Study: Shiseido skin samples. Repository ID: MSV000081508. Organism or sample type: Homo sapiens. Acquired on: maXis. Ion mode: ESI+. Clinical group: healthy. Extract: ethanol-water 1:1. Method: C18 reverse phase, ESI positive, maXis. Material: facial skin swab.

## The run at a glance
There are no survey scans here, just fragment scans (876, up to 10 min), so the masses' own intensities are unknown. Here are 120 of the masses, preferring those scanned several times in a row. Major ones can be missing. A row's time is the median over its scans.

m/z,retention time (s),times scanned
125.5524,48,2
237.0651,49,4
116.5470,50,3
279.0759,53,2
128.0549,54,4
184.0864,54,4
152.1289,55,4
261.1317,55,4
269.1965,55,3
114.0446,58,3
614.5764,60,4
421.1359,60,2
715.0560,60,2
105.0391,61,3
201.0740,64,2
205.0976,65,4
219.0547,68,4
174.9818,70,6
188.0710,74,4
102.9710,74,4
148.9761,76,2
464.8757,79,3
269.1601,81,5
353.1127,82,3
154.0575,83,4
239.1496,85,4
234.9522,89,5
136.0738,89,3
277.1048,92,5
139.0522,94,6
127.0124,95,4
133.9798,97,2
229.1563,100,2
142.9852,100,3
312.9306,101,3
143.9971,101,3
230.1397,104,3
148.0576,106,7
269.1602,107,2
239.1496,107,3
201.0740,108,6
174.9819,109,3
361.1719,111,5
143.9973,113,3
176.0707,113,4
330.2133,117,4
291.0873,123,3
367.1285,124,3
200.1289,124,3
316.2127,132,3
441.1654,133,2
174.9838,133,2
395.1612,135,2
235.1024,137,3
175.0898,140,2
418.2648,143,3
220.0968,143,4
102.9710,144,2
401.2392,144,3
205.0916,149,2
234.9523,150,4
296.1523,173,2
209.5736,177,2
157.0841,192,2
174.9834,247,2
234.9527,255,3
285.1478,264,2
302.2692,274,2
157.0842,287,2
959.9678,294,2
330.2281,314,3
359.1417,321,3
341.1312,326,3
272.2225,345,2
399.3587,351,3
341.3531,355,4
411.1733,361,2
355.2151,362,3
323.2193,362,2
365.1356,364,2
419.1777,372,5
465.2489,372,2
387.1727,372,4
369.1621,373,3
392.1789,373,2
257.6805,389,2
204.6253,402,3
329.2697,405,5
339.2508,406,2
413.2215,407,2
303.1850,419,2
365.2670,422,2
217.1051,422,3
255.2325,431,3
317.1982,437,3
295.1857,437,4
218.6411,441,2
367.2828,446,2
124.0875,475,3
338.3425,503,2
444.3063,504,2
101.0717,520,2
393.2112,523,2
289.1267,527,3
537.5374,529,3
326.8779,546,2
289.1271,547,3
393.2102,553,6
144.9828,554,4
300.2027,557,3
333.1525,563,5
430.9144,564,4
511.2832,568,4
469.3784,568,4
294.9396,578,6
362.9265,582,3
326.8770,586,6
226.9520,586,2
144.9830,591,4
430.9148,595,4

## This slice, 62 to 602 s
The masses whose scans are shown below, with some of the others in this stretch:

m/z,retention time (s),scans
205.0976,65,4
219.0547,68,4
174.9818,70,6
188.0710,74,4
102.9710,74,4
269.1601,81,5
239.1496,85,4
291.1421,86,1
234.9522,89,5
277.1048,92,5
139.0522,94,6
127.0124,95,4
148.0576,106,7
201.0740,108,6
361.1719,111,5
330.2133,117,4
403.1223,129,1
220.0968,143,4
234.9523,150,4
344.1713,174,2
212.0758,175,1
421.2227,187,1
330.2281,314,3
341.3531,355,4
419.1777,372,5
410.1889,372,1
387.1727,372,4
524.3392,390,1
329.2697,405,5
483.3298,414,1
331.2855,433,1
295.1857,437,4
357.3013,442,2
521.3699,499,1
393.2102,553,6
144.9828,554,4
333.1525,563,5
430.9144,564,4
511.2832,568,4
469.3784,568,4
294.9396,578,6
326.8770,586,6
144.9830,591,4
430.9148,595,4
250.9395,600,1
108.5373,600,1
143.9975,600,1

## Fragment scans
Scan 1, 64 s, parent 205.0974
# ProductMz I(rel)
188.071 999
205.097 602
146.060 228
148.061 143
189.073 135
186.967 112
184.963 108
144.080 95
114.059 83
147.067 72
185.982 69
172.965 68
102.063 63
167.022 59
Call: C11H13N2O2+; most likely C11H12N2O2 as [M+H]+. No structure assigned. Confidence 0.94.
Chance of each structure for C11H12N2O2 [M+H]+: Tryptophan, NC(Cc1c[nH]c2ccccc12)C(=O)O, p=26%; 2-(1H-indol-3-ylmethylamino)acetic acid, O=C(O)CNCc1c[nH]c2ccccc12, p=4%; not listed, p=70%
Peaks: 144.080 C10H10N+ (CH3NO2 lost); 146.060 C9H8NO+ (C2H5NO lost); 188.071 C11H10NO2+ (NH3 lost); 205.097 precursor

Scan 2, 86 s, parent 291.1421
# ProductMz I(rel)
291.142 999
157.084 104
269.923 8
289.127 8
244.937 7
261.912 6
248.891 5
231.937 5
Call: C11H24NaO7+; most likely C11H24O7 as [M+Na]+. No structure assigned. Another ion of the same compound would help confirm this. Confidence 0.90.

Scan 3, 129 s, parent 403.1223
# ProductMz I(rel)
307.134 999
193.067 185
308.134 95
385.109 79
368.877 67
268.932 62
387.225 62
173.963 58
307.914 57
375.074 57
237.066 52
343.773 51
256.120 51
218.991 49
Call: C21H21ClFN2O3+ fits the precursor's mass; [M+H]+ of C21H20ClFN2O3. Structure not assigned.
Peaks: 193.067 C11H10FO2+; 385.109 C21H19ClFN2O2+ (H2O lost)

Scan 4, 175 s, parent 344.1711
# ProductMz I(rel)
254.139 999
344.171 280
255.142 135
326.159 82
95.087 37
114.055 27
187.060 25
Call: Best formula C16H25NO7 as [M+H]+; not identified further.
Peaks: 254.139 C13H20NO4+ (C3H6O3 lost); 326.159 C16H24NO6+ (H2O lost); 344.171 precursor

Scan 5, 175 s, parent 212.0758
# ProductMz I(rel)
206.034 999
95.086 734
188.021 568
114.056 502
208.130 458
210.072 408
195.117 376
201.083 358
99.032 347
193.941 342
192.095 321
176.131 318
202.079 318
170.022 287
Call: Low-mass fragments fit 114.056 C5H8NO2+, 95.086 C7H11+.

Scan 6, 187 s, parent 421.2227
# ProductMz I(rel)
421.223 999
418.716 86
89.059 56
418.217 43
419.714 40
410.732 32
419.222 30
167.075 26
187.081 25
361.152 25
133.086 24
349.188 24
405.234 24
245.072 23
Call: Low-mass fragments fit 89.059 C4H9O2+.

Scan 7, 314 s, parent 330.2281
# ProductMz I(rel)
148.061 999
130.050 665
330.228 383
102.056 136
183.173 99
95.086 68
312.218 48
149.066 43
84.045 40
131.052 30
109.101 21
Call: Putatively glutamate dodecanoic acid (C17H31NO5, [M+H]+): CCCCCCCCCCCC(=O)NC(CCC(=O)O)C(=O)O The spectrum does not place double bonds or branches.
Peaks: 84.045 C4H6NO+; 95.086 C7H11+; 102.056 C4H8NO2+; 109.101 C8H13+; 130.050 C5H8NO3+; 148.061 C5H10NO4+ (C12H22O lost); 183.173 C12H23O+ (C5H9NO4 lost); 312.218 C17H30NO4+ (H2O lost); 330.228 precursor

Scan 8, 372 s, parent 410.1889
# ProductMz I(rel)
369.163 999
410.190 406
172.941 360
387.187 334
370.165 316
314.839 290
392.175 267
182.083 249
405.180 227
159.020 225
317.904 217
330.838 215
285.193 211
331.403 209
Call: Neutral losses: H2O to 392.175.

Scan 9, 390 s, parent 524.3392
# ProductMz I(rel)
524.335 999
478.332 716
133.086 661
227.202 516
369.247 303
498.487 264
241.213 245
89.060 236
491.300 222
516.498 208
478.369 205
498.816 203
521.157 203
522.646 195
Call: Neutral losses: CH2O2 to 478.332. Low-mass fragments fit 89.060 C4H9O2+.

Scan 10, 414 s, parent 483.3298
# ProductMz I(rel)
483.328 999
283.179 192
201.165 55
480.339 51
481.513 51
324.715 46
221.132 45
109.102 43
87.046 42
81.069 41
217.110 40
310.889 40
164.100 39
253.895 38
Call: Low-mass fragments fit 87.046 C4H7O2+.

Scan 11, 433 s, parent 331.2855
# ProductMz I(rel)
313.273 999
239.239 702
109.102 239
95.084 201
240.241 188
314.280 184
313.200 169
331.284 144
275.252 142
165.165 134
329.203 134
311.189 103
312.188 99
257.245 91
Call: C19H39O4+; most likely C19H38O4 as [M+H]+. No structure assigned. Confidence 0.91.
Peaks: 95.084 C7H11+; 109.102 C8H13+; 165.165 C12H21+; 239.239 C16H31O+ (C3H8O3 lost); 257.245 C16H33O2+ (C3H6O2 lost); 313.273 C19H37O3+ (H2O lost); 331.284 precursor

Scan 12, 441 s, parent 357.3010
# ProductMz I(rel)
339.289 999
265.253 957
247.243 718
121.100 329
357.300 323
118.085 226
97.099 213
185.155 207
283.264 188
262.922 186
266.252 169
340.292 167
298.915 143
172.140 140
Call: The ion is C21H41O4+. Confidence 0.99.
Peaks: 97.099 C7H13+; 121.100 C9H13+; 185.155 C11H21O2+ (C10H20O2 lost); 247.243 C18H31+; 265.253 C18H33O+ (C3H8O3 lost); 283.264 C18H35O2+ (C3H6O2 lost); 339.289 C21H39O3+ (H2O lost); 357.300 precursor

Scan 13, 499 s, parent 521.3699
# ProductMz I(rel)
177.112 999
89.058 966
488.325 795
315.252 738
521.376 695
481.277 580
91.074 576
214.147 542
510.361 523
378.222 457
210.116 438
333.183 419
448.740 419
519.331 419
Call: Low-mass fragments fit 91.074 C4H11O2+, 89.058 C4H9O2+.

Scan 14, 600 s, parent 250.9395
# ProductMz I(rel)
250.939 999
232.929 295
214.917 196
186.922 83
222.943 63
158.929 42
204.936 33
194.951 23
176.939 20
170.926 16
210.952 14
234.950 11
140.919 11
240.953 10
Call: Reads as inorganic or metal-containing ion. Confidence 0.80.

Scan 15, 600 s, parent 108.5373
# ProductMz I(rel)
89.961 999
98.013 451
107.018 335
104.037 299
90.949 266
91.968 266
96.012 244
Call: Reads as inorganic or metal-containing ion. Confidence 0.80.

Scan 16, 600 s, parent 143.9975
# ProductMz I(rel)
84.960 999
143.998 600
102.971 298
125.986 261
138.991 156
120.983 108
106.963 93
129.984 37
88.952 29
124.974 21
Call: Reads as inorganic or metal-containing ion. Confidence 0.80.

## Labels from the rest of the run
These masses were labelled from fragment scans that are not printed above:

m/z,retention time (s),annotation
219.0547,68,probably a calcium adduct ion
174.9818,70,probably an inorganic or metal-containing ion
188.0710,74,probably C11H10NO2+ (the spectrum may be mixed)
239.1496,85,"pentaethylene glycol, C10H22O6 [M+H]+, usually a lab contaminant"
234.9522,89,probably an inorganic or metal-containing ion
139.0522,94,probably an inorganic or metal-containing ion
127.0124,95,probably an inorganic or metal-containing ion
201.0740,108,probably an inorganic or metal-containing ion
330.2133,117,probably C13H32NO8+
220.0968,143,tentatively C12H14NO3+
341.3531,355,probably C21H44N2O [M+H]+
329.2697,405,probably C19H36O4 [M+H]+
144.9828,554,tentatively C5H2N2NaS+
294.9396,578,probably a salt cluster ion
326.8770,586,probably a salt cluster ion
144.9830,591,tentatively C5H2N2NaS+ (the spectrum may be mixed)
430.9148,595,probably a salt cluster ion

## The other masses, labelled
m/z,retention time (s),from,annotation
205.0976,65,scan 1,probably C11H12N2O2 [M+H]+
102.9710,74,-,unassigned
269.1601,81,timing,probably [M+H]+ of the molecule that gives 291.1421 (C11H24O7)
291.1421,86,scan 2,probably C11H24O7 [M+Na]+
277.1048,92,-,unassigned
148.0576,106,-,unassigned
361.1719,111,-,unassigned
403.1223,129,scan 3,probably C21H20ClFN2O3 [M+H]+
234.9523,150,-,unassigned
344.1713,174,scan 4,probably C16H25NO7 [M+H]+
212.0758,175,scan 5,unassigned
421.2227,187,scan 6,unassigned
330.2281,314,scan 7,"putatively glutamate dodecanoic acid or an isomer, C17H31NO5 [M+H]+"
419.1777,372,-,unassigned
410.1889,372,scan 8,unassigned
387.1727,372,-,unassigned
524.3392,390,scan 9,unassigned
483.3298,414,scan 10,unassigned
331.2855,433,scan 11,probably C19H38O4 [M+H]+
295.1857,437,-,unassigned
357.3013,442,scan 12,C21H41O4+
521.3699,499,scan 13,unassigned
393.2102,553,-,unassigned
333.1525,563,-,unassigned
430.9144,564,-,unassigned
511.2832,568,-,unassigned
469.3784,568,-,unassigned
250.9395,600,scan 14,probably an inorganic or metal-containing ion
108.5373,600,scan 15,probably an inorganic or metal-containing ion
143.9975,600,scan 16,probably an inorganic or metal-containing ion

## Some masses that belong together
- At 86 s, 2 masses probably come from one molecule, C11H24O7: 291.1421 [M+Na]+ and 269.1601 [M+H]+.